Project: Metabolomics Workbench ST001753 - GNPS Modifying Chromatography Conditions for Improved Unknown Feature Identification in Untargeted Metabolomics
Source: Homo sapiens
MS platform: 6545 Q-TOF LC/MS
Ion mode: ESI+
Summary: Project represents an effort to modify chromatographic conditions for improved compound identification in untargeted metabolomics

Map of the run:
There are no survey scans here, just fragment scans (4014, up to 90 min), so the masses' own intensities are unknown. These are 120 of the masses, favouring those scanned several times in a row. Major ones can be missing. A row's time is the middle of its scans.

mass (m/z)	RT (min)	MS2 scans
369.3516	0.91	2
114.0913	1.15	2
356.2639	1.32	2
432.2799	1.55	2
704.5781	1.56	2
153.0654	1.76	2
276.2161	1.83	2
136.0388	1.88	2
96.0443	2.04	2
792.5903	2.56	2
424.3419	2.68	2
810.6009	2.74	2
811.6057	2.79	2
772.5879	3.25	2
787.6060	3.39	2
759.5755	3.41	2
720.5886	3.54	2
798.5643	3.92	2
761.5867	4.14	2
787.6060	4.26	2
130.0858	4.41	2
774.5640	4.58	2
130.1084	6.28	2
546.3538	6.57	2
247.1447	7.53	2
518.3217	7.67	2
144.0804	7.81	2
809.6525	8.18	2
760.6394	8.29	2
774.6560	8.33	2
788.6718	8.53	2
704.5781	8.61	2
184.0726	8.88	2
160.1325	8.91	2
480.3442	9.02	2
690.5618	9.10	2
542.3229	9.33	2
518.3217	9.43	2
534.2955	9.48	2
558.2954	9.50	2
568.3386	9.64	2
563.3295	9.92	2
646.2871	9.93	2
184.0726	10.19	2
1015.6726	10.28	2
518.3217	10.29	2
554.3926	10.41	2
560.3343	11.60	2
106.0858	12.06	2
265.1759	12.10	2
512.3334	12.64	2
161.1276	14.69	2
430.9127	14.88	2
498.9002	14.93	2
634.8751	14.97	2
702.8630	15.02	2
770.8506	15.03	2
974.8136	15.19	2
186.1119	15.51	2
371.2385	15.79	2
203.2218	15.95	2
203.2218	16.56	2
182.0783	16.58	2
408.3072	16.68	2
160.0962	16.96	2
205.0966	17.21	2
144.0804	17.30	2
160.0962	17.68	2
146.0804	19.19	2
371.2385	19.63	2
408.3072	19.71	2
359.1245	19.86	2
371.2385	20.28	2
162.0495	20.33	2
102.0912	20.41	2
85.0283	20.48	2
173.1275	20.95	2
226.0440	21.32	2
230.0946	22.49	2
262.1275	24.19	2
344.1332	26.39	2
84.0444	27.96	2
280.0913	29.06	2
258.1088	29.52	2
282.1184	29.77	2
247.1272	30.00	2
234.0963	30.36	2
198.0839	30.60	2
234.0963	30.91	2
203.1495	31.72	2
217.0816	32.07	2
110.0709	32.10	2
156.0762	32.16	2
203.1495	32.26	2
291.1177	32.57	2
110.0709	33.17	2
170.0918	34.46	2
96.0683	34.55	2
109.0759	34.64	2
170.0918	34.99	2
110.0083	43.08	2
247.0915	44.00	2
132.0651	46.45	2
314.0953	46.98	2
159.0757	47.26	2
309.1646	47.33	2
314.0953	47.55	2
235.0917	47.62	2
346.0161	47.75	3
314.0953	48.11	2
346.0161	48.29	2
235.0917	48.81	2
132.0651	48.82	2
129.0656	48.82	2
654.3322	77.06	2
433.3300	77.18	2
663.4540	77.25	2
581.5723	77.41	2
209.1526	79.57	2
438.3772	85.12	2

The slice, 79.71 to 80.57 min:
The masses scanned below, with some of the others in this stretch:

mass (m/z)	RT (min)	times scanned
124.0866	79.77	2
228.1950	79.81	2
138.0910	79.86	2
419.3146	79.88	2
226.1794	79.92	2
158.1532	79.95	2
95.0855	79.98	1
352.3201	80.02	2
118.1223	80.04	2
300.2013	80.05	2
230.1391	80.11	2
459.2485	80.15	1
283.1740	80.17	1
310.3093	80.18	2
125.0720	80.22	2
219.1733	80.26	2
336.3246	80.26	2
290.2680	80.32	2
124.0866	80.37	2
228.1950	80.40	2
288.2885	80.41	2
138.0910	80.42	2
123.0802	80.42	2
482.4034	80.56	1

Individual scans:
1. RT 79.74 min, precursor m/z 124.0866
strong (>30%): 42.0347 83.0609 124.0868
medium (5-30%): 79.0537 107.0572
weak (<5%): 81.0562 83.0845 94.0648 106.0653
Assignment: The ion is C6H10N3+. Confidence 1.00.
Peak assignments: m/z 42.0347 C2H4N+ loss of C4H6N2 | m/z 83.0609 C4H7N2+ loss of C2H3N | m/z 124.0868 C6H10N3+ (precursor)

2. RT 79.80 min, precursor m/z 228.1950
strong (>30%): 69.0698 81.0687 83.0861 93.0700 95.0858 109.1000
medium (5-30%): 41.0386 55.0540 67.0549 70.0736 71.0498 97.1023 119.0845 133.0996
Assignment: The ion is C13H26NO2+. Confidence 1.00.
Peak assignments: m/z 41.0386 C3H5+ loss of C10H21NO2 | m/z 55.0540 C4H7+ loss of C9H19NO2 | m/z 67.0549 C5H7+ loss of C8H19NO2 | m/z 69.0698 C5H9+ loss of C8H17NO2 | m/z 71.0498 C4H7O+ loss of C9H19NO | m/z 81.0687 C6H9+ loss of C7H17NO2 | m/z 83.0861 C6H11+ loss of C7H15NO2 | m/z 93.0700 C7H9+ | m/z 95.0858 C7H11+ loss of C6H15NO2 | m/z 109.1000 C8H13+ loss of C5H13NO2 | m/z 119.0845 C9H11+

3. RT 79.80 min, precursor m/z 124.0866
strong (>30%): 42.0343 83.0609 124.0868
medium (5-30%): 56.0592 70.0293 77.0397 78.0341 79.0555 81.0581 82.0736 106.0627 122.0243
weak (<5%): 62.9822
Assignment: The ion is C6H10N3+. Confidence 1.00.
Peak assignments: m/z 42.0343 C2H4N+ loss of C4H6N2 | m/z 78.0341 C5H4N+ loss of CH6N2 | m/z 83.0609 C4H7N2+ loss of C2H3N | m/z 124.0868 C6H10N3+ (precursor)

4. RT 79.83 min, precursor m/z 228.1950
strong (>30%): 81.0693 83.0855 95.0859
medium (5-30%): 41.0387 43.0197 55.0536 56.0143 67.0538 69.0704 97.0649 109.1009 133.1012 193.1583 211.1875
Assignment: The ion is C13H26NO2+. Confidence 1.00.
Peak assignments: m/z 41.0387 C3H5+ loss of C10H21NO2 | m/z 55.0536 C4H7+ loss of C9H19NO2 | m/z 67.0538 C5H7+ loss of C8H19NO2 | m/z 69.0704 C5H9+ loss of C8H17NO2 | m/z 81.0693 C6H9+ loss of C7H17NO2 | m/z 83.0855 C6H11+ loss of C7H15NO2 | m/z 95.0859 C7H11+ loss of C6H15NO2 | m/z 97.0649 C6H9O+ loss of C7H17NO | m/z 109.1009 C8H13+ loss of C5H13NO2 | m/z 133.1012 C10H13+ | m/z 193.1583 C13H21O+ loss of H2O + NH3

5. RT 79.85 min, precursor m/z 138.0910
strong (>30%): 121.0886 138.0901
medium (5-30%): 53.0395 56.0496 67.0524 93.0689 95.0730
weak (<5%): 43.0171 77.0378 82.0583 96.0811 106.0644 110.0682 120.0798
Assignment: Ion C8H12NO+, likely [M+H]+ of C8H11NO; structure open. Confidence 0.73.
Chance of each structure: 25% 2,4,6-Trimethylpyridine 1-oxide, Cc1cc(C)[n+]([O-])c(C)c1 as [M+H]+ | 13% 1-hydroxy-2,4,5-trimethylpyridin-1-ium, Cc1cc(C)[n+](O)cc1C as [M]+ | 9% 1-hydroxy-2,3,6-trimethylpyridin-1-ium, Cc1ccc(C)[n+](O)c1C as [M]+ | 7% 1-hydroxy-2,3,4-trimethylpyridin-1-ium, Cc1cc[n+](O)c(C)c1C as [M]+ | 4% 2,3,5-trimethyl-1-oxidopyridin-1-ium, Cc1cc(C)c(C)[n+]([O-])c1 as [M+H]+ | 42% not listed
Peak assignments: m/z 53.0395 C4H5+ loss of C4H7NO | m/z 56.0496 C3H6N+ loss of C5H6O | m/z 77.0378 C6H5+ loss of C2H7NO | m/z 93.0689 C7H9+ loss of CH3NO | m/z 120.0798 C8H10N+ loss of H2O | m/z 121.0886 C8H11N+• | m/z 138.0901 C8H12NO+ (precursor)

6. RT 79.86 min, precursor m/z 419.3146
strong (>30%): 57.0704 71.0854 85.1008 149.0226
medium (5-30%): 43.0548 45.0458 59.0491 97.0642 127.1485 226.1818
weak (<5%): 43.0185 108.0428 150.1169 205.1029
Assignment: [M+H]+ of Bis(3,5,5-trimethylhexyl) phthalate (C26H42O4); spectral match. CC(CCOC(=O)c1ccccc1C(=O)OCCC(C)CC(C)(C)C)CC(C)(C)C No standard was run, so an isomer is possible.
Peak assignments: m/z 43.0548 C3H7+ | m/z 57.0704 C4H9+ | m/z 71.0854 C5H11+ | m/z 85.1008 C6H13+ | m/z 127.1485 C9H19+ | m/z 149.0226 C8H5O3+

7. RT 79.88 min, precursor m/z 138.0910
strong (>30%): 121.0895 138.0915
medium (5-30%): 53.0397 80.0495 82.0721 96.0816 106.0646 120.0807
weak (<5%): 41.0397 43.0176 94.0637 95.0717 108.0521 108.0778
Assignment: The ion is C8H12NO+. This scan alone may not settle the call.

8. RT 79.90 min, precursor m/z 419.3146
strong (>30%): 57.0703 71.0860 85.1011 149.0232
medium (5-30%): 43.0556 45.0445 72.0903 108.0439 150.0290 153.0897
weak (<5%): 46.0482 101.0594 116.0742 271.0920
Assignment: Ion C26H43O4+, likely [M+H]+ of C26H42O4; structure open. Confidence 0.96. Class: Benzene and substituted derivatives.
Peak assignments: m/z 57.0703 C4H9+ | m/z 71.0860 C5H11+ | m/z 85.1011 C6H13+ | m/z 149.0232 C8H5O3+ | m/z 153.0897 C9H13O2+

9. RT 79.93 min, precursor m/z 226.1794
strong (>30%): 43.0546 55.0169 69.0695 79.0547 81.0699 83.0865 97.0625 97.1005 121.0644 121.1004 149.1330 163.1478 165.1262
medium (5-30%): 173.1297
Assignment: The ion is C13H24NO2+. Confidence 0.94.
Peak assignments: m/z 43.0546 C3H7+ loss of C10H17NO2 | m/z 55.0169 C3H3O+ loss of C10H21NO | m/z 69.0695 C5H9+ loss of C8H15NO2 | m/z 79.0547 C6H7+ loss of C7H17NO2 | m/z 81.0699 C6H9+ loss of C7H15NO2 | m/z 97.1005 C7H13+ loss of C6H11NO2 | m/z 121.0644 C8H9O+ | m/z 121.1004 C9H13+ loss of C4H11NO2 | m/z 149.1330 C11H17+ loss of C2H7NO2 | m/z 163.1478 C12H19+ loss of CH5NO2 | m/z 165.1262 C11H17O+ loss of C2H7NO

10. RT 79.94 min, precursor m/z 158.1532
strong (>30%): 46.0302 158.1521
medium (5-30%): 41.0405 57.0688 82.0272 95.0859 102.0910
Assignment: Ion formula probably C9H20NO+. This spectrum alone may not be enough to confirm it.

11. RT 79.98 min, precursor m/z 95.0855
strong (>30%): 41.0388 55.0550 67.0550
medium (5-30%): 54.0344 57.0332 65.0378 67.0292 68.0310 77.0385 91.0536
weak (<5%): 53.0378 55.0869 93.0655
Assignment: The ion is C7H11+. Possibly formed in the source. Confidence 1.00.
Peak assignments: m/z 41.0388 C3H5+ loss of C4H6 | m/z 55.0550 C4H7+ loss of C3H4 | m/z 65.0378 C5H5+ loss of C2H6 | m/z 67.0550 C5H7+ loss of C2H4

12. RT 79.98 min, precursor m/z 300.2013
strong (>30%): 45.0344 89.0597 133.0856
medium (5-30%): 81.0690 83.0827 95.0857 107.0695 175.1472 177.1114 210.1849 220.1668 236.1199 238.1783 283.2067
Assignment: Likely Hexaethylene glycol, OCCOCCOCCOCCOCCOCCO (C12H26O7, [M+NH4]+). Confidence 0.86.
Chance of each structure for C12H26O7 [M+NH4]+: 86% Hexaethylene glycol, OCCOCCOCCOCCOCCOCCO | 14% not listed
Peak assignments: m/z 81.0690 C6H9+ | m/z 89.0597 C4H9O2+ | m/z 95.0857 C7H11+ | m/z 107.0695 C4H11O3+ loss of C8H19NO4 | m/z 133.0856 C6H13O3+

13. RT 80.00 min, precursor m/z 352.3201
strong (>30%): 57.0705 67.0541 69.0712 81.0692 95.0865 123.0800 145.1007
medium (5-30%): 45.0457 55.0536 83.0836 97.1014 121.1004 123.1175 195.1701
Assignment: The ion is C22H42NO2+.

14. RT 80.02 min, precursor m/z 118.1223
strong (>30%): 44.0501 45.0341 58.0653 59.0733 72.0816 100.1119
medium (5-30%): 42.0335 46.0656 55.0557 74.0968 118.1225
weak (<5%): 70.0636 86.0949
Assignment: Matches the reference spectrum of N,N-Diethylethanolamine. Formula C6H15NO, ion [M+H]+, structure CCN(CC)CCO.
Peak assignments: m/z 44.0501 C2H6N+ loss of C4H10O | m/z 45.0341 C2H5O+ loss of C4H11N | m/z 46.0656 C2H8N+ loss of C4H8O | m/z 58.0653 C3H8N+ loss of C3H8O | m/z 72.0816 C4H10N+ loss of C2H6O | m/z 74.0968 C4H12N+ loss of C2H4O | m/z 100.1119 C6H14N+ loss of H2O | m/z 118.1225 C6H16NO+ (precursor)

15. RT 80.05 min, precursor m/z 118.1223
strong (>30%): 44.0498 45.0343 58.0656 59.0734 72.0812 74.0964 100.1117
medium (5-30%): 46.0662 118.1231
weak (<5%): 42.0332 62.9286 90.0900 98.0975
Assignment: Level 2: N,N-Diethylethanolamine | C6H15NO | [M+H]+ | CCN(CC)CCO.
Peak assignments: m/z 44.0498 C2H6N+ loss of C4H10O | m/z 45.0343 C2H5O+ loss of C4H11N | m/z 58.0656 C3H8N+ loss of C3H8O | m/z 72.0812 C4H10N+ loss of C2H6O | m/z 74.0964 C4H12N+ loss of C2H4O | m/z 100.1117 C6H14N+ loss of H2O | m/z 118.1231 C6H16NO+ (precursor)

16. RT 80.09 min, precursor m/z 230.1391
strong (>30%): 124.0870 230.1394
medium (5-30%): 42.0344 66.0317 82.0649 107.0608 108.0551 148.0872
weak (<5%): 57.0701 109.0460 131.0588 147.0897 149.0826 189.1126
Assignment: The ion is C12H16N5+. Confidence 0.94. Class: Diazines.
Peak assignments: m/z 42.0344 C2H4N+ loss of C10H12N4 | m/z 57.0701 C4H9+ loss of C8H7N5 | m/z 82.0649 C5H8N+ loss of C7H8N4 | m/z 107.0608 C6H7N2+ loss of C6H9N3 | m/z 108.0551 C5H6N3+ loss of C7H10N2 | m/z 124.0870 C6H10N3+ loss of C6H6N2 | m/z 148.0872 C8H10N3+ loss of C4H6N2 | m/z 149.0826 C7H9N4+ loss of C5H7N | m/z 189.1126 C10H13N4+ loss of C2H3N | m/z 230.1394 C12H16N5+ (precursor)

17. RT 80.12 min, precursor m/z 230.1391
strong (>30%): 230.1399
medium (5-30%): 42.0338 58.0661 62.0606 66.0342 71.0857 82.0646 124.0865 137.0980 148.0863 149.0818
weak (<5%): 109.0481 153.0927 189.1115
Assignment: Ion formula probably C12H16N5+. Confidence 0.67.
Peak assignments: m/z 42.0338 C2H4N+ loss of C10H12N4 | m/z 66.0342 C4H4N+ loss of C8H12N4 | m/z 71.0857 C5H11+ loss of C7H5N5 | m/z 82.0646 C5H8N+ loss of C7H8N4 | m/z 124.0865 C6H10N3+ loss of C6H6N2 | m/z 148.0863 C8H10N3+ loss of C4H6N2 | m/z 149.0818 C7H9N4+ loss of C5H7N | m/z 230.1399 C12H16N5+ (precursor)

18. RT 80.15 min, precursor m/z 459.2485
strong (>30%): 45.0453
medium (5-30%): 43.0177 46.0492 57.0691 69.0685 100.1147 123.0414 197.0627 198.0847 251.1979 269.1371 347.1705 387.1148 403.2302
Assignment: Fragments with one fitting formula: 57.0691 C4H9+, 43.0177 C2H3O+. No confident formula. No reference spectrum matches.

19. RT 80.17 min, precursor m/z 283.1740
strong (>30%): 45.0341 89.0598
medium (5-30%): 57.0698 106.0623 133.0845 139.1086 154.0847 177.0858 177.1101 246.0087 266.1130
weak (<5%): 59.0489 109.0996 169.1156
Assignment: [M+H]+ of C12H26O7; best candidate, uncertain: Hexaethylene glycol, OCCOCCOCCOCCOCCOCCO. Another ion of the same compound would help confirm this. Confidence 0.52.
Peak assignments: m/z 45.0341 C2H5O+ | m/z 57.0698 C4H9+ | m/z 59.0489 C3H7O+ | m/z 89.0598 C4H9O2+ loss of C8H18O5

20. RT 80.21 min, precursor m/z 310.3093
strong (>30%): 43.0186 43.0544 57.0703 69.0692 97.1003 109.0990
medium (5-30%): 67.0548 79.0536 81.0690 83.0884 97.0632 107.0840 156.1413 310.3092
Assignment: The ion is C20H40NO+. Confidence 0.94.
Peak assignments: m/z 43.0186 C2H3O+ | m/z 43.0544 C3H7+ | m/z 57.0703 C4H9+ | m/z 67.0548 C5H7+ | m/z 69.0692 C5H9+ | m/z 79.0536 C6H7+ | m/z 81.0690 C6H9+ | m/z 97.1003 C7H13+ | m/z 310.3092 C20H40NO+ (precursor)

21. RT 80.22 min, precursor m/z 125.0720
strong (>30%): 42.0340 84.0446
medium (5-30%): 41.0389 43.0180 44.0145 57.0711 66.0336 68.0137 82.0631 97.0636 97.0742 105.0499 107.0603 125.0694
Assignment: The ion is C6H9N2O+. Confidence 0.92.
Peak assignments: m/z 41.0389 C3H5+ loss of C3H4N2O | m/z 42.0340 C2H4N+ loss of C4H5NO | m/z 43.0180 C2H3O+ loss of C4H6N2 | m/z 66.0336 C4H4N+ loss of C2H5NO | m/z 68.0137 C3H2NO+ loss of C3H7N | m/z 84.0446 C4H6NO+ loss of C2H3N | m/z 107.0603 C6H7N2+ loss of H2O | m/z 125.0694 C6H9N2O+ (precursor)

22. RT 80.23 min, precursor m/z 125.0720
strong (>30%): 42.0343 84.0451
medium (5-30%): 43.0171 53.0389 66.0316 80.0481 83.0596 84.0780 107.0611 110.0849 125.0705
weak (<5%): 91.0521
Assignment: The ion is C6H9N2O+. Confidence 0.91.
Peak assignments: m/z 42.0343 C2H4N+ loss of C4H5NO | m/z 43.0171 C2H3O+ loss of C4H6N2 | m/z 53.0389 C4H5+ loss of C2H4N2O | m/z 83.0596 C4H7N2+ loss of C2H2O | m/z 84.0451 C4H6NO+ loss of C2H3N | m/z 107.0611 C6H7N2+ loss of H2O | m/z 125.0705 C6H9N2O+ (precursor)

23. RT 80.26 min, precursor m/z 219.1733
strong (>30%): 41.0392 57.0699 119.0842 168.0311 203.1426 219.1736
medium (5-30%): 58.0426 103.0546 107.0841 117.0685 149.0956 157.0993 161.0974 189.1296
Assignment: Ion formula probably C15H23O+.

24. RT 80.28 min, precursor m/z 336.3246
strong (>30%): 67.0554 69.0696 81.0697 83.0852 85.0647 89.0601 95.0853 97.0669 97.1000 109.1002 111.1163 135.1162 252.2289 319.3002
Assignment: The ion is C22H42NO+. Confidence 0.97.
Peak assignments: m/z 69.0696 C5H9+ | m/z 81.0697 C6H9+ | m/z 83.0852 C6H11+ | m/z 85.0647 C5H9O+ | m/z 95.0853 C7H11+ | m/z 97.1000 C7H13+ | m/z 109.1002 C8H13+ | m/z 111.1163 C8H15+ | m/z 135.1162 C10H15+ | m/z 319.3002 C22H39O+ loss of NH3

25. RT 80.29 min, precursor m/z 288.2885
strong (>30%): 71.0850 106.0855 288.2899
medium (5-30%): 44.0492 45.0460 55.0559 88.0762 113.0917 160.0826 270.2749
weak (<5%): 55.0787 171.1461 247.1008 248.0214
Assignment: The ion is C17H38NO2+. Confidence 0.92.
Chance of each structure for C17H34O2 [M+NH4]+: 7% Methyl hexadecanoate, CCCCCCCCCCCCCCCC(=O)OC | 4% FA 17:0, CCCCCCCCCCCCCCCCC(=O)O | 89% not listed
Peak assignments: m/z 44.0492 C2H6N+ | m/z 71.0850 C5H11+ | m/z 88.0762 C4H10NO+ | m/z 106.0855 C4H12NO2+ loss of C13H26 | m/z 288.2899 C17H38NO2+ (precursor)

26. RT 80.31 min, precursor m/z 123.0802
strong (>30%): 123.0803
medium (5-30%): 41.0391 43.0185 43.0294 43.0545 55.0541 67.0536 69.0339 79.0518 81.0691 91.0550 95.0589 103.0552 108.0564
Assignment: The ion is C8H11O+. Confidence 0.93.
Peak assignments: m/z 41.0391 C3H5+ loss of C5H6O | m/z 43.0185 C2H3O+ loss of C6H8 | m/z 43.0545 C3H7+ loss of C5H4O | m/z 55.0541 C4H7+ loss of C4H4O | m/z 67.0536 C5H7+ loss of C3H4O | m/z 69.0339 C4H5O+ loss of C4H6 | m/z 81.0691 C6H9+ loss of C2H2O | m/z 91.0550 C7H7+ loss of CH4O | m/z 108.0564 C7H8O+• | m/z 123.0803 C8H11O+ (precursor)

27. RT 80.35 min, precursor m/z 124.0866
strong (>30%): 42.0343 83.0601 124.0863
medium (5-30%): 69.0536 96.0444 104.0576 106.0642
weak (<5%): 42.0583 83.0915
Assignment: The ion is C6H10N3+. Confidence 1.00.
Peak assignments: m/z 42.0343 C2H4N+ loss of C4H6N2 | m/z 83.0601 C4H7N2+ loss of C2H3N | m/z 124.0863 C6H10N3+ (precursor)

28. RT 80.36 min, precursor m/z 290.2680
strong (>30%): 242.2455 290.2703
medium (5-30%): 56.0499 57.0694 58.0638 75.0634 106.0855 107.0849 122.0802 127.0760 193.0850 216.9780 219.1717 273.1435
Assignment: Ion formula probably C16H36NO3+. This spectrum alone may not be enough to confirm it.

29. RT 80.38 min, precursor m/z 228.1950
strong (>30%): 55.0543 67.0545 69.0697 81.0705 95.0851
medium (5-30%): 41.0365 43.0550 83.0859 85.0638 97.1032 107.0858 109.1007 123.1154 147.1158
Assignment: The ion is C13H26NO2+. Confidence 1.00. Class: Fatty Acyls.
Peak assignments: m/z 43.0550 C3H7+ loss of C10H19NO2 | m/z 55.0543 C4H7+ loss of C9H19NO2 | m/z 67.0545 C5H7+ loss of C8H19NO2 | m/z 69.0697 C5H9+ loss of C8H17NO2 | m/z 81.0705 C6H9+ loss of C7H17NO2 | m/z 83.0859 C6H11+ loss of C7H15NO2 | m/z 85.0638 C5H9O+ loss of C8H17NO | m/z 95.0851 C7H11+ loss of C6H15NO2 | m/z 107.0858 C8H11+ | m/z 109.1007 C8H13+ loss of C5H13NO2 | m/z 147.1158 C11H15+

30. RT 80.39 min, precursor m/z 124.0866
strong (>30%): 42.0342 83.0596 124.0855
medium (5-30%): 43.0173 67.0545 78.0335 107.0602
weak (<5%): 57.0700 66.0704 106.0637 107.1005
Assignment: The ion is C6H10N3+. Confidence 1.00.
Peak assignments: m/z 42.0342 C2H4N+ loss of C4H6N2 | m/z 67.0545 C5H7+ loss of CH3N3 | m/z 78.0335 C5H4N+ loss of CH6N2 | m/z 83.0596 C4H7N2+ loss of C2H3N | m/z 107.0602 C6H7N2+ loss of NH3 | m/z 124.0855 C6H10N3+ (precursor)

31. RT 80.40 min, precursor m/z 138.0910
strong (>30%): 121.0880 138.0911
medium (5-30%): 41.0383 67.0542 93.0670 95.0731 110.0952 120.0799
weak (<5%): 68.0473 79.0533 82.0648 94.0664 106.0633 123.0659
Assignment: Ion C8H12NO+, likely [M+H]+ of C8H11NO; structure open. Confidence 0.73.
Chance of each structure: 25% 2,4,6-Trimethylpyridine 1-oxide, Cc1cc(C)[n+]([O-])c(C)c1 as [M+H]+ | 13% 1-hydroxy-2,4,5-trimethylpyridin-1-ium, Cc1cc(C)[n+](O)cc1C as [M]+ | 9% 1-hydroxy-2,3,6-trimethylpyridin-1-ium, Cc1ccc(C)[n+](O)c1C as [M]+ | 7% 1-hydroxy-2,3,4-trimethylpyridin-1-ium, Cc1cc[n+](O)c(C)c1C as [M]+ | 4% 2,3,5-trimethyl-1-oxidopyridin-1-ium, Cc1cc(C)c(C)[n+]([O-])c1 as [M+H]+ | 42% not listed
Peak assignments: m/z 41.0383 C3H5+ loss of C5H7NO | m/z 67.0542 C5H7+ loss of C3H5NO | m/z 79.0533 C6H7+ loss of C2H5NO | m/z 82.0648 C5H8N+ loss of C3H4O | m/z 110.0952 C7H12N+ loss of CO | m/z 120.0799 C8H10N+ loss of H2O | m/z 121.0880 C8H11N+• | m/z 138.0911 C8H12NO+ (precursor)

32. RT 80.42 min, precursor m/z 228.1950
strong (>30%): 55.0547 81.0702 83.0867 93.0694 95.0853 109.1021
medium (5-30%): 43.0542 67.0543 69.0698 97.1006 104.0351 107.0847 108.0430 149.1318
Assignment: The ion is C13H26NO2+. Confidence 1.00.
Peak assignments: m/z 43.0542 C3H7+ loss of C10H19NO2 | m/z 55.0547 C4H7+ loss of C9H19NO2 | m/z 67.0543 C5H7+ loss of C8H19NO2 | m/z 69.0698 C5H9+ loss of C8H17NO2 | m/z 81.0702 C6H9+ loss of C7H17NO2 | m/z 93.0694 C7H9+ | m/z 95.0853 C7H11+ loss of C6H15NO2 | m/z 97.1006 C7H13+ loss of C6H13NO2 | m/z 107.0847 C8H11+ | m/z 149.1318 C11H17+

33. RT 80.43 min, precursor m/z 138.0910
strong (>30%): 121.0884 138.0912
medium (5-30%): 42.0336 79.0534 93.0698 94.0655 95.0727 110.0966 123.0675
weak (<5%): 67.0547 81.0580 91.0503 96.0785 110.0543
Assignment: The ion is C8H12NO+. Confidence 1.00.
Chance of each structure for C8H12NO [M]+: 8% 1-hydroxy-2,3,6-trimethylpyridin-1-ium, Cc1ccc(C)[n+](O)c1C | 7% 1-hydroxy-3,4,5-trimethylpyridin-1-ium, Cc1c[n+](O)cc(C)c1C | 6% 1-hydroxy-2,4,5-trimethylpyridin-1-ium, Cc1cc(C)[n+](O)cc1C | 6% 1-hydroxy-2,4,6-trimethylpyridin-1-ium, Cc1cc(C)[n+](O)c(C)c1 | 5% 1-hydroxy-2,3,4-trimethylpyridin-1-ium, Cc1cc[n+](O)c(C)c1C | 68% not listed
Peak assignments: m/z 42.0336 C2H4N+ loss of C6H8O | m/z 67.0547 C5H7+ loss of C3H5NO | m/z 79.0534 C6H7+ loss of C2H5NO | m/z 93.0698 C7H9+ loss of CH3NO | m/z 94.0655 C6H8N+ loss of C2H4O | m/z 110.0966 C7H12N+ loss of CO | m/z 121.0884 C8H11N+• | m/z 123.0675 C7H9NO+• | m/z 138.0912 C8H12NO+ (precursor)

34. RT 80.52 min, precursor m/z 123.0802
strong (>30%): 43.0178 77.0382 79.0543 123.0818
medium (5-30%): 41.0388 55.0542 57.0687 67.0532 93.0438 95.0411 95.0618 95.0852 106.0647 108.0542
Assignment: Precursor loses CO to 95.0852, C2H6O to 77.0382. Formula candidates: C8H11O+ 0.76. The first would be C8H10O as [M+H]+. If C8H11O+: fragments: 95.0852 C7H11+, 79.0543 C6H7+, 77.0382 C6H5+, 67.0532 C5H7+, 55.0542 C4H7+, 43.0178 C2H3O+, 41.0388 C3H5+. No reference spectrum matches. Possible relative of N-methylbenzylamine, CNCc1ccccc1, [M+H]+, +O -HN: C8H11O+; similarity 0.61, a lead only.

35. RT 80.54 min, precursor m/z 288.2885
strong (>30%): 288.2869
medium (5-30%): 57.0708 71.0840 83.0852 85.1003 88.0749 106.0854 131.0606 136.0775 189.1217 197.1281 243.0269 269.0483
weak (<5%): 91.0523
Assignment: Fragments with one fitting formula: 106.0854 C4H12NO2+, 88.0749 C4H10NO+, 85.1003 C6H13+, 83.0852 C6H11+, 57.0708 C4H9+. No confident formula. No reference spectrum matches.

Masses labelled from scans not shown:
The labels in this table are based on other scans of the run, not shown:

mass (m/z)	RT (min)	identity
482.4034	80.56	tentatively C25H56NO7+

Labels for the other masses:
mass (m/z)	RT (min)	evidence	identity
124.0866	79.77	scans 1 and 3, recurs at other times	C6H10N3+ (perhaps background, or a peak's tail)
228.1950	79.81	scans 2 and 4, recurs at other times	C13H26NO2+ (perhaps background, or a peak's tail)
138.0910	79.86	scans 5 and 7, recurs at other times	probably C8H11NO [M+H]+ (perhaps background, or a peak's tail)
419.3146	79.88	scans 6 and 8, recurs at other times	putatively Bis(3,5,5-trimethylhexyl) phthalate or an isomer, C26H42O4 [M+H]+, usually a lab contaminant (perhaps background, or a peak's tail)
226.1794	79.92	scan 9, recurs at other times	C13H24NO2+ (perhaps background, or a peak's tail)
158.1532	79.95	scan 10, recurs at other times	tentatively C9H20NO+ (perhaps background, or a peak's tail)
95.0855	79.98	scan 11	C7H11+
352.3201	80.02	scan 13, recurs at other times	probably C22H42NO2+ (perhaps background, or a peak's tail)
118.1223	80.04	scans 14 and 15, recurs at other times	putatively N,N-Diethylethanolamine, C6H15NO [M+H]+, usually a lab contaminant (perhaps background, or a peak's tail)
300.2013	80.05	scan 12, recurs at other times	likely Hexaethylene glycol, C12H26O7 [M+NH4]+, usually a lab contaminant (perhaps background, or a peak's tail)
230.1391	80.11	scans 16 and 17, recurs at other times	C12H16N5+ (perhaps background, or a peak's tail)
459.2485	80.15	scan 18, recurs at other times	no label (perhaps background, or a peak's tail)
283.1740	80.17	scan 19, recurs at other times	tentatively Hexaethylene glycol, C12H26O7 [M+H]+, usually a lab contaminant (perhaps background, or a peak's tail)
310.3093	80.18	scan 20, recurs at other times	C20H40NO+ (perhaps background, or a peak's tail)
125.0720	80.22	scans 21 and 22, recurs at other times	C6H9N2O+ (perhaps background, or a peak's tail)
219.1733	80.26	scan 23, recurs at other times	tentatively C15H23O+ (perhaps background, or a peak's tail)
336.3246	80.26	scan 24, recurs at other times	C22H42NO+ (perhaps background, or a peak's tail)
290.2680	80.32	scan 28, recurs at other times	tentatively C16H36NO3+ (perhaps background, or a peak's tail)
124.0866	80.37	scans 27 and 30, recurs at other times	C6H10N3+ (perhaps background, or a peak's tail)
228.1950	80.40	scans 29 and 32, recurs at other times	C13H26NO2+ (perhaps background, or a peak's tail)
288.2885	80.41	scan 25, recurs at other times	C17H38NO2+ (perhaps background, or a peak's tail)
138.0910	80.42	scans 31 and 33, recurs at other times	probably C8H11NO [M+H]+ (perhaps background, or a peak's tail)
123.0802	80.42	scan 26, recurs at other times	C8H11O+ (perhaps background, or a peak's tail)